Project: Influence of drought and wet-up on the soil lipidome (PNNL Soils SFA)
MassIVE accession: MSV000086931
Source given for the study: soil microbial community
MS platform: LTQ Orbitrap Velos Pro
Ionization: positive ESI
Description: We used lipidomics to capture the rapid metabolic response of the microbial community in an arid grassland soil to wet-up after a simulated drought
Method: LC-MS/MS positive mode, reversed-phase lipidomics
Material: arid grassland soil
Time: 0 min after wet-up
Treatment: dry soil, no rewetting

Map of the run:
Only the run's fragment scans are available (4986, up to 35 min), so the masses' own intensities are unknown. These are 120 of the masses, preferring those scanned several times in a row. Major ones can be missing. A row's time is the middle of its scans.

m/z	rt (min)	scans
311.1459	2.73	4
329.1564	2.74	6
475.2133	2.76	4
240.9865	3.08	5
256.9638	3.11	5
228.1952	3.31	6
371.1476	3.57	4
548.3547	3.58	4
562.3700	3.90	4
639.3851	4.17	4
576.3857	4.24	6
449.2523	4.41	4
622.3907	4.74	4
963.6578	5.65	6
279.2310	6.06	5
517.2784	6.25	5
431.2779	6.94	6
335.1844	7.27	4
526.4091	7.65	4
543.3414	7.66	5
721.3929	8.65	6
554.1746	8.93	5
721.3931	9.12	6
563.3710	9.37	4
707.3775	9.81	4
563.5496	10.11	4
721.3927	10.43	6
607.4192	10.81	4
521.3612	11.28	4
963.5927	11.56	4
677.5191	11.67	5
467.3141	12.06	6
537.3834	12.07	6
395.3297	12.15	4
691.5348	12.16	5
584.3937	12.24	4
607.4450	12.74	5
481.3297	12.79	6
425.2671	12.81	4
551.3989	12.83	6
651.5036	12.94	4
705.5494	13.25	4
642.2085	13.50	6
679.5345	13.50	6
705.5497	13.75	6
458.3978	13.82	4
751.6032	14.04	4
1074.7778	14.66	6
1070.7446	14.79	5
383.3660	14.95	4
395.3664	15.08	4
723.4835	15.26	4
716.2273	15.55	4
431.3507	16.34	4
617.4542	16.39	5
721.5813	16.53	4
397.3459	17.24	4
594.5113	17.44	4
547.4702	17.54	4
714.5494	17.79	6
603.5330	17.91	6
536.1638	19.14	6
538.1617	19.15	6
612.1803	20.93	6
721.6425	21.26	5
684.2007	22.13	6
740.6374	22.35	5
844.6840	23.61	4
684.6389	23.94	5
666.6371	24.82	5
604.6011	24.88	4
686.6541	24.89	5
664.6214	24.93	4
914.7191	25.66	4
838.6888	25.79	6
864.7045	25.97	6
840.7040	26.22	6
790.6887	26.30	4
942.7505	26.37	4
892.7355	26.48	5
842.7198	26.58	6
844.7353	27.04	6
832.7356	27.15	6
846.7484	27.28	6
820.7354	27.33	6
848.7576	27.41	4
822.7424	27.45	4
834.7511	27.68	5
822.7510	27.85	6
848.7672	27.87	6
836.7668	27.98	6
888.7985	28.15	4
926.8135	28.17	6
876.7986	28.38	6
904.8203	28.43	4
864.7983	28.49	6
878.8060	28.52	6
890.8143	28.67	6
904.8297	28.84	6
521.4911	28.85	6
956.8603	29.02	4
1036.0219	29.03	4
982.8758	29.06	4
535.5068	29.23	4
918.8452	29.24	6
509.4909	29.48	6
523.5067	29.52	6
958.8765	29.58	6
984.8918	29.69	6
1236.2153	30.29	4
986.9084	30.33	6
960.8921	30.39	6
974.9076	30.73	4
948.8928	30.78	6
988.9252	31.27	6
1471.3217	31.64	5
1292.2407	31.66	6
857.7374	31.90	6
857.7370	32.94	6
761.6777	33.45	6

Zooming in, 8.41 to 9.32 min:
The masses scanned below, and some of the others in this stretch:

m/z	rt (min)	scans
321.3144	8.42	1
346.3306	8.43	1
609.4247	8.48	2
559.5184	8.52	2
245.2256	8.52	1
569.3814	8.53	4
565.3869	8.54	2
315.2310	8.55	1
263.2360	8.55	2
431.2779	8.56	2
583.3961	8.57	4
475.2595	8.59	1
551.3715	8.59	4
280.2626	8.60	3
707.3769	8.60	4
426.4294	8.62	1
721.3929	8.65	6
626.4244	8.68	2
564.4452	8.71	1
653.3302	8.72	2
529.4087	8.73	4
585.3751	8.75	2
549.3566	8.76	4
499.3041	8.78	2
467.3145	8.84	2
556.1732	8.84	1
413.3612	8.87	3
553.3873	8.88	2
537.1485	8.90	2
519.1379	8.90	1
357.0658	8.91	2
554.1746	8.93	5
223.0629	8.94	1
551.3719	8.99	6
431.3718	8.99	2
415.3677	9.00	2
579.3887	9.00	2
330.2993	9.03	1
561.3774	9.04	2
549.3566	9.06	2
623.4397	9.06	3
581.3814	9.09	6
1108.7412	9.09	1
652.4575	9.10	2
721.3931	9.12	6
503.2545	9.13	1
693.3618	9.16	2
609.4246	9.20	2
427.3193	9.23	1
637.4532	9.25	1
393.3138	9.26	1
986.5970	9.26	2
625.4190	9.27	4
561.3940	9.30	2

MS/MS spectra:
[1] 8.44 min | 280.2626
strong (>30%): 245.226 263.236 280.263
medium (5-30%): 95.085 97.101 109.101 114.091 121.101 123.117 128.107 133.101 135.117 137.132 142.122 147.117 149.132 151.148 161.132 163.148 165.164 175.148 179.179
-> Ion formula C18H34NO+; adduct and structure open. (p = 1.00).
Peak assignments:
m/z 95.085 C7H11+ (loss of C11H23NO)
m/z 97.101 C7H13+ (loss of C11H21NO)
m/z 109.101 C8H13+ (loss of C10H21NO)
m/z 114.091 C6H12NO+ (loss of C12H22)
m/z 121.101 C9H13+ (loss of C9H21NO)
m/z 123.117 C9H15+ (loss of C9H19NO)
m/z 128.107 C7H14NO+ (loss of C11H20)
m/z 133.101 C10H13+
m/z 135.117 C10H15+ (loss of C8H19NO)
m/z 137.132 C10H17+ (loss of C8H17NO)
m/z 142.122 C8H16NO+ (loss of C10H18)
m/z 147.117 C11H15+
m/z 149.132 C11H17+ (loss of C7H17NO)
m/z 151.148 C11H19+ (loss of C7H15NO)
m/z 163.148 C12H19+ (loss of C6H15NO)
m/z 165.164 C12H21+ (loss of C6H13NO)
m/z 179.179 C13H23+ (loss of C5H11NO)
m/z 245.226 C18H29+ (loss of H2O + NH3)
m/z 263.236 C18H31O+ (loss of NH3)
m/z 280.263 C18H34NO+ (precursor)

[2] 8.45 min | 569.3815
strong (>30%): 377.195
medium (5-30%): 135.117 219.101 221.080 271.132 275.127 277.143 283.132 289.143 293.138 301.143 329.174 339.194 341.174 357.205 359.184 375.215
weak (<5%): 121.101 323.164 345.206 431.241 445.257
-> C35H53O6+; most likely C35H52O6 as [M+H]+. No structure assigned. (p = 0.97).
Peak assignments:
m/z 121.101 C9H13+
m/z 135.117 C10H15+
m/z 219.101 C13H15O3+
m/z 221.080 C12H13O4+
m/z 271.132 C17H19O3+
m/z 275.127 C16H19O4+
m/z 277.143 C16H21O4+
m/z 283.132 C18H19O3+
m/z 289.143 C17H21O4+
m/z 293.138 C16H21O5+
m/z 301.143 C18H21O4+
m/z 323.164 C21H23O3+
m/z 329.174 C20H25O4+
m/z 339.194 C22H27O3+
m/z 341.174 C21H25O4+
m/z 345.206 C21H29O4+
m/z 357.205 C22H29O4+
m/z 359.184 C21H27O5+
m/z 375.215 C22H31O5+ (loss of C13H22O)
m/z 377.195 C21H29O6+ (loss of C14H24)
m/z 431.241 C25H35O6+ (loss of C10H18)
m/z 445.257 C26H37O6+ (loss of C9H16)

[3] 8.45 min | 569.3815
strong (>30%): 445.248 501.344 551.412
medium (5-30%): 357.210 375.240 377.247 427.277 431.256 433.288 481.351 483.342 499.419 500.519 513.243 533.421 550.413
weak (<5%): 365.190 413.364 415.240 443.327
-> Ion formula C35H53O6+; adduct and structure open. This scan alone may not settle the call. Some main peaks are unassigned, so the spectrum may be mixed.

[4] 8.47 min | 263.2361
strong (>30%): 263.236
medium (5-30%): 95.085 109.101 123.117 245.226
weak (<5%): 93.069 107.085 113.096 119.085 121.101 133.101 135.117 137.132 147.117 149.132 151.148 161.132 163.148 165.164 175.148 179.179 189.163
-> Ion formula C18H31O+; adduct and structure open. (p = 1.00). Class: Fatty Acyls.
Peak assignments:
m/z 93.069 C7H9+ (loss of C11H22O)
m/z 95.085 C7H11+ (loss of C11H20O)
m/z 107.085 C8H11+ (loss of C10H20O)
m/z 109.101 C8H13+ (loss of C10H18O)
m/z 113.096 C7H13O+ (loss of C11H18)
m/z 119.085 C9H11+ (loss of C9H20O)
m/z 121.101 C9H13+ (loss of C9H18O)
m/z 123.117 C9H15+ (loss of C9H16O)
m/z 133.101 C10H13+ (loss of C8H18O)
m/z 135.117 C10H15+ (loss of C8H16O)
m/z 137.132 C10H17+ (loss of C8H14O)
m/z 147.117 C11H15+ (loss of C7H16O)
m/z 149.132 C11H17+ (loss of C7H14O)
m/z 151.148 C11H19+ (loss of C7H12O)
m/z 161.132 C12H17+ (loss of C6H14O)
m/z 163.148 C12H19+ (loss of C6H12O)
m/z 165.164 C12H21+ (loss of C6H10O)
m/z 175.148 C13H19+ (loss of C5H12O)
m/z 179.179 C13H23+ (loss of C5H8O)
m/z 189.163 C14H21+ (loss of C4H10O)
m/z 245.226 C18H29+ (loss of H2O)
m/z 263.236 C18H31O+ (precursor)

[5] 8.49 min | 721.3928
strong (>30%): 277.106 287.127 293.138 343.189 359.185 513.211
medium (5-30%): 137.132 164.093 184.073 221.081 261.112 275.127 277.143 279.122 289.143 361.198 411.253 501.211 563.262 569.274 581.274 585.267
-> Best ion formula, uncertain: C43H53N4O6+. This scan alone may not settle the call. (p = 0.72).
Peak assignments:
m/z 137.132 C10H17+
m/z 501.211 C28H29N4O5+
m/z 513.211 C29H29N4O5+
m/z 563.262 C34H35N4O4+ (loss of C9H18O2)
m/z 569.274 C33H37N4O5+ (loss of C10H16O)
m/z 581.274 C34H37N4O5+ (loss of C9H16O)
m/z 585.267 C33H37N4O6+ (loss of C10H16)

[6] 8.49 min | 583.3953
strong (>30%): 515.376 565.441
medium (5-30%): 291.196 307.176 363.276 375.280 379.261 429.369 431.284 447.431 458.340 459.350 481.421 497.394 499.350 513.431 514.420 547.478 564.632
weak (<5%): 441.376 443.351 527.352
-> Best ion formula, uncertain: C36H55O6+. This scan alone may not settle the call. Some main peaks are unassigned, so the spectrum may be mixed.

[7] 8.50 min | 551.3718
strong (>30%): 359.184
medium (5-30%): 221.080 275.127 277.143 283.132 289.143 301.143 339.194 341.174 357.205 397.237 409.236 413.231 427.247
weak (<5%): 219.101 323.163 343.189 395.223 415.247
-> C35H51O5+; most likely C35H50O5 as [M+H]+. No structure assigned. (p = 0.75). Class: Prenol lipids.
Peak assignments:
m/z 219.101 C13H15O3+
m/z 221.080 C12H13O4+
m/z 275.127 C16H19O4+
m/z 277.143 C16H21O4+
m/z 283.132 C18H19O3+
m/z 289.143 C17H21O4+
m/z 301.143 C18H21O4+
m/z 339.194 C22H27O3+
m/z 341.174 C21H25O4+
m/z 357.205 C22H29O4+ (loss of C13H22O)
m/z 359.184 C21H27O5+ (loss of C14H24)
m/z 397.237 C25H33O4+ (loss of C10H18O)
m/z 409.236 C26H33O4+ (loss of C9H18O)
m/z 413.231 C25H33O5+ (loss of C10H18)
m/z 415.247 C25H35O5+ (loss of C10H16)
m/z 427.247 C26H35O5+ (loss of C9H16)

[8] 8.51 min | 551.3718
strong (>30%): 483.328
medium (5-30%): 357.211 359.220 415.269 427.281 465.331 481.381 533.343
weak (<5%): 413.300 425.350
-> Best ion formula, uncertain: C35H51O5+. This scan alone may not settle the call.

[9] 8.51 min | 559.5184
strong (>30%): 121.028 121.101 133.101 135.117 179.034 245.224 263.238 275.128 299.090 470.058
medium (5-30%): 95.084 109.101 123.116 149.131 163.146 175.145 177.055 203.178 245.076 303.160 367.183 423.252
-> Best ion formula, uncertain: C36H67N2O2+. Another ion of the same compound would help confirm this.

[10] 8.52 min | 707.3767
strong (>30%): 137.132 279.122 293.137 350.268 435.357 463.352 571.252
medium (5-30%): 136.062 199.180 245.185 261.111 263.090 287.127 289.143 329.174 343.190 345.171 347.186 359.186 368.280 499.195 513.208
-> Fragments with one fitting formula: 137.132 C10H17+.

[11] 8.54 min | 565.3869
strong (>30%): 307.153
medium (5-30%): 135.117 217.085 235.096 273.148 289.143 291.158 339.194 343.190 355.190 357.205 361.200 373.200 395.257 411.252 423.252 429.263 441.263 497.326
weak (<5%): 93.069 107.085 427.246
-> Best ion formula, uncertain: C36H53O5+. (p = 0.88). Class: Prenol lipids.
Peak assignments:
m/z 93.069 C7H9+
m/z 107.085 C8H11+
m/z 135.117 C10H15+
m/z 217.085 C13H13O3+
m/z 235.096 C13H15O4+
m/z 273.148 C17H21O3+
m/z 289.143 C17H21O4+
m/z 291.158 C17H23O4+
m/z 307.153 C17H23O5+
m/z 339.194 C22H27O3+
m/z 343.190 C21H27O4+
m/z 355.190 C22H27O4+
m/z 357.205 C22H29O4+
m/z 361.200 C21H29O5+
m/z 373.200 C22H29O5+ (loss of C14H24)
m/z 395.257 C26H35O3+ (loss of C10H18O2)
m/z 411.252 C26H35O4+ (loss of C10H18O)
m/z 423.252 C27H35O4+ (loss of C9H18O)
m/z 427.246 C26H35O5+ (loss of C10H18)
m/z 429.263 C26H37O5+ (loss of C10H16)
m/z 441.263 C27H37O5+ (loss of C9H16)
m/z 497.326 C31H45O5+ (loss of C5H8)

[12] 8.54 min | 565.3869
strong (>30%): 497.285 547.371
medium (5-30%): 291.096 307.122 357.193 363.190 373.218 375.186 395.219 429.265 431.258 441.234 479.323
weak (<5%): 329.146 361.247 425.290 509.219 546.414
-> Best ion formula, uncertain: C36H53O5+. This scan alone may not settle the call. Some main peaks are unassigned, so the spectrum may be mixed.

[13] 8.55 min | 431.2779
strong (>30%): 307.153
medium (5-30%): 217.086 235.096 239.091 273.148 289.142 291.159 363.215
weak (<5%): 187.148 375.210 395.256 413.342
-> Ion formula C26H39O5+; adduct and structure open. (p = 0.99).
Peak assignments:
m/z 217.086 C13H13O3+
m/z 235.096 C13H15O4+ (loss of C13H24O)
m/z 239.091 C12H15O5+ (loss of C14H24)
m/z 273.148 C17H21O3+ (loss of C9H18O2)
m/z 289.142 C17H21O4+ (loss of C9H18O)
m/z 291.159 C17H23O4+ (loss of C9H16O)
m/z 307.153 C17H23O5+ (loss of C9H16)
m/z 363.215 C21H31O5+ (loss of C5H8)
m/z 395.256 C26H35O3+ (loss of 2 H2O)

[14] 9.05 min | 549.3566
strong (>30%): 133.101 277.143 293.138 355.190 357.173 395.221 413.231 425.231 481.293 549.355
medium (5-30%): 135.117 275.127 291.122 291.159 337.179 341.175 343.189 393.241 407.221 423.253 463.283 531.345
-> Best ion formula, uncertain: C36H45N4O+. This scan alone may not settle the call. (p = 0.76).
Peak assignments:
m/z 133.101 C10H13+
m/z 135.117 C10H15+
m/z 275.127 C17H15N4+
m/z 277.143 C17H17N4+
m/z 291.122 C17H15N4O+
m/z 291.159 C18H19N4+
m/z 293.138 C17H17N4O+
m/z 341.175 C22H21N4+
m/z 343.189 C22H23N4+
m/z 355.190 C23H23N4+ (loss of C13H22O)
m/z 395.221 C26H27N4+ (loss of C10H18O)
m/z 407.221 C27H27N4+ (loss of C9H18O)
m/z 413.231 C26H29N4O+ (loss of C10H16)
m/z 423.253 C28H31N4+ (loss of C8H14O)
m/z 425.231 C27H29N4O+ (loss of C9H16)
m/z 463.283 C31H35N4+ (loss of C5H10O)
m/z 481.293 C31H37N4O+ (loss of C5H8)
m/z 531.345 C36H43N4+ (loss of H2O)
m/z 549.355 C36H45N4O+ (precursor)

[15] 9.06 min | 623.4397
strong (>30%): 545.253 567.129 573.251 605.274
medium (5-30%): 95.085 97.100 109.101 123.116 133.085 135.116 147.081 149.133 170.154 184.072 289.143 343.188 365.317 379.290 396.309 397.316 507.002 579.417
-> Fragments with one fitting formula: 170.154 C10H20NO+, 135.116 C10H15+, 123.116 C9H15+, 109.101 C8H13+, 97.100 C7H13+, 95.085 C7H11+.

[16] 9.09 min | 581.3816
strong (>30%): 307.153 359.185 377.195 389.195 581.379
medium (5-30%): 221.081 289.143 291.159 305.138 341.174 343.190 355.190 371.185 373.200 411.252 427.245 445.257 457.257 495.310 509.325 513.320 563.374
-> Best ion formula, uncertain: C36H53O6+. (p = 0.88).
Peak assignments:
m/z 221.081 C12H13O4+
m/z 289.143 C17H21O4+
m/z 291.159 C17H23O4+
m/z 305.138 C17H21O5+
m/z 307.153 C17H23O5+
m/z 341.174 C21H25O4+
m/z 343.190 C21H27O4+
m/z 355.190 C22H27O4+
m/z 359.185 C21H27O5+
m/z 371.185 C22H27O5+
m/z 373.200 C22H29O5+
m/z 377.195 C21H29O6+
m/z 389.195 C22H29O6+ (loss of C14H24)
m/z 411.252 C26H35O4+ (loss of C10H18O2)
m/z 427.245 C26H35O5+ (loss of C10H18O)
m/z 445.257 C26H37O6+ (loss of C10H16)
m/z 457.257 C27H37O6+ (loss of C9H16)
m/z 495.310 C31H43O5+ (loss of C5H10O)
m/z 509.325 C32H45O5+ (loss of C4H8O)
m/z 513.320 C31H45O6+ (loss of C5H8)
m/z 581.379 C36H53O6+ (precursor)

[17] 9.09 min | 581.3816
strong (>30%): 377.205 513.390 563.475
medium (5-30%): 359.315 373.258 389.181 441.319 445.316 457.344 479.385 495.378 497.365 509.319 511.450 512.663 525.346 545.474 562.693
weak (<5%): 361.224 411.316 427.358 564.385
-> Best ion formula, uncertain: C36H53O6+. This scan alone may not settle the call. Some main peaks are unassigned, so the spectrum may be mixed.

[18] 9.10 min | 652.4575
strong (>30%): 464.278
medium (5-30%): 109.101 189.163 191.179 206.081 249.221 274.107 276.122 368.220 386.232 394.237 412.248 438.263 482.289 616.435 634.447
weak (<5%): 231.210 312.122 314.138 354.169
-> Mass differences fit H2O to 634.447, 2 H2O to 616.435. Fragments with one fitting formula: 109.101 C8H13+. Ranked ion formulas (unconfirmed): C40H62NO6+ 0.38.

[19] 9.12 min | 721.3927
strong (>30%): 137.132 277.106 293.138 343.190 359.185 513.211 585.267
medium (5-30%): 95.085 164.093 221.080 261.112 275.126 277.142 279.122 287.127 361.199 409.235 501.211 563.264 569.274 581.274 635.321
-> Ranked ion formulas (unconfirmed): C42H57O10+ 0.72. Top candidate: [M+H]+ of C42H56O10. Under C42H57O10+: assigned ions: 635.321 C37H47O9+, 585.267 C32H41O10+, 581.274 C33H41O9+, 569.274 C32H41O9+, 563.264 C33H39O8+, 513.211 C28H33O9+, 501.211 C27H33O9+, 409.235 C26H33O4+, 361.199 C21H29O5+, 359.185 C21H27O5+, 343.190 C21H27O4+, 293.138 C16H21O5+, 287.127 C17H19O4+, 279.122 C15H19O5+, 277.142 C16H21O4+, 277.106 C15H17O5+, 275.126 C16H19O4+, 261.112 C15H17O4+, 221.080 C12H13O4+, 137.132 C10H17+, 95.085 C7H11+.

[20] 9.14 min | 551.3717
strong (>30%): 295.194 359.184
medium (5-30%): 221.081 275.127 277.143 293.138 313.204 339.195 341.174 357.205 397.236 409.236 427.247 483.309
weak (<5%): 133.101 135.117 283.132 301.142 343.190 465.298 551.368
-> Best ion formula, uncertain: C35H51O5+. Some main peaks are unassigned, so the spectrum may be mixed.

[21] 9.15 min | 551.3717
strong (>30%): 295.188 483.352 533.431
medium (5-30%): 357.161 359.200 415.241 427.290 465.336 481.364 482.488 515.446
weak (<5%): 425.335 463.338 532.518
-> Best ion formula, uncertain: C35H51O5+. This scan alone may not settle the call. Some main peaks are unassigned, so the spectrum may be mixed.

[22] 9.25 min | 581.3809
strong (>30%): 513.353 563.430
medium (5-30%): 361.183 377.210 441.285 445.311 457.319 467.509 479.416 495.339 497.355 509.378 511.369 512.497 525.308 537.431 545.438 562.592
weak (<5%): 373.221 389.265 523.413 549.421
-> Best ion formula, uncertain: C36H53O6+. This scan alone may not settle the call.

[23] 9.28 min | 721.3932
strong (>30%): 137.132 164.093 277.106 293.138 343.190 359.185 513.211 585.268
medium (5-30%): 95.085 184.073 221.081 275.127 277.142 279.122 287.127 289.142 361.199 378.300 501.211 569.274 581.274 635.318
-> Ranked ion formulas (unconfirmed): C42H57O10+ 0.59. Top candidate: [M+H]+ of C42H56O10. Under C42H57O10+: fragment formulas: 635.318 C37H47O9+, 585.268 C32H41O10+, 581.274 C33H41O9+, 569.274 C32H41O9+, 513.211 C28H33O9+, 501.211 C27H33O9+, 361.199 C21H29O5+, 359.185 C21H27O5+, 343.190 C21H27O4+, 293.138 C16H21O5+, 289.142 C17H21O4+, 287.127 C17H19O4+, 279.122 C15H19O5+, 277.142 C16H21O4+, 277.106 C15H17O5+, 275.127 C16H19O4+, 221.081 C12H13O4+, 137.132 C10H17+, 95.085 C7H11+.

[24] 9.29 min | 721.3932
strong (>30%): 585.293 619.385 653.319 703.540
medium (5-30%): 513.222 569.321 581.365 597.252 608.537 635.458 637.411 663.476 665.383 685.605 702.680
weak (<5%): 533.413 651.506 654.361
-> Best ion formula, uncertain: C43H53N4O6+.

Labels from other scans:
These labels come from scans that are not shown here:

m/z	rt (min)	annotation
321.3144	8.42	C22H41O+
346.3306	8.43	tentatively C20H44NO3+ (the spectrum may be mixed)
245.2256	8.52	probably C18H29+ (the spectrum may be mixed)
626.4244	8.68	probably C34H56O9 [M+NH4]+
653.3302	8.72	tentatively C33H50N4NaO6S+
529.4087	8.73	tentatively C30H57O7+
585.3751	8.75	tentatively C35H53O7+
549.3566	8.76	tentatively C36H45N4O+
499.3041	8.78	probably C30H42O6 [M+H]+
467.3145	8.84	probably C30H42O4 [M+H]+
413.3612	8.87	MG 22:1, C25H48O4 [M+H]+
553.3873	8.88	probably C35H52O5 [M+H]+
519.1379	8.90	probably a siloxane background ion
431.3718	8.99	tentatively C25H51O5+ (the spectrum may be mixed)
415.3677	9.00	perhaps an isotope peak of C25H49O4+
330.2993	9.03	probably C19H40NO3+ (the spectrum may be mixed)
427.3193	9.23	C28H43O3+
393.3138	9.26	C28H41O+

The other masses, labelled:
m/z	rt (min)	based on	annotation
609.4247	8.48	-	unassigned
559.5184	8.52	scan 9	tentatively C36H67N2O2+
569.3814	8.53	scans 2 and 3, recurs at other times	probably C35H52O6 [M+H]+ (perhaps background, or a peak's tail)
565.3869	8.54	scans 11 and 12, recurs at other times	tentatively C36H53O5+ (perhaps background, or a peak's tail)
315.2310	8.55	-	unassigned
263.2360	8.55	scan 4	C18H31O+
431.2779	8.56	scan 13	C26H39O5+
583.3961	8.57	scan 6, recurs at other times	tentatively C36H55O6+ (the spectrum may be mixed) (perhaps background, or a peak's tail)
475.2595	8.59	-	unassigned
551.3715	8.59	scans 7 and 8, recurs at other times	probably C35H50O5 [M+H]+ (perhaps background, or a peak's tail)
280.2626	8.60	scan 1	C18H34NO+
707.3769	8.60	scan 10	unassigned
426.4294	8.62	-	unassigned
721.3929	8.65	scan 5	tentatively C43H53N4O6+
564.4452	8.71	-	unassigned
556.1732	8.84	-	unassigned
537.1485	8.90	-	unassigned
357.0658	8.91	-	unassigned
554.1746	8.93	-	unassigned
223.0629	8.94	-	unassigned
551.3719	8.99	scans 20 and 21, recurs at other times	tentatively C35H51O5+ (the spectrum may be mixed) (perhaps background, or a peak's tail)
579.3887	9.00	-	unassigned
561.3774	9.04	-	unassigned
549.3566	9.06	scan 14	tentatively C36H45N4O+
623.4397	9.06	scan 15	unassigned
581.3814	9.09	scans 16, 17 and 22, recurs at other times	tentatively C36H53O6+ (perhaps background, or a peak's tail)
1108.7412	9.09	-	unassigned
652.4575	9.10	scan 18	unassigned
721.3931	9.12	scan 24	tentatively C43H53N4O6+
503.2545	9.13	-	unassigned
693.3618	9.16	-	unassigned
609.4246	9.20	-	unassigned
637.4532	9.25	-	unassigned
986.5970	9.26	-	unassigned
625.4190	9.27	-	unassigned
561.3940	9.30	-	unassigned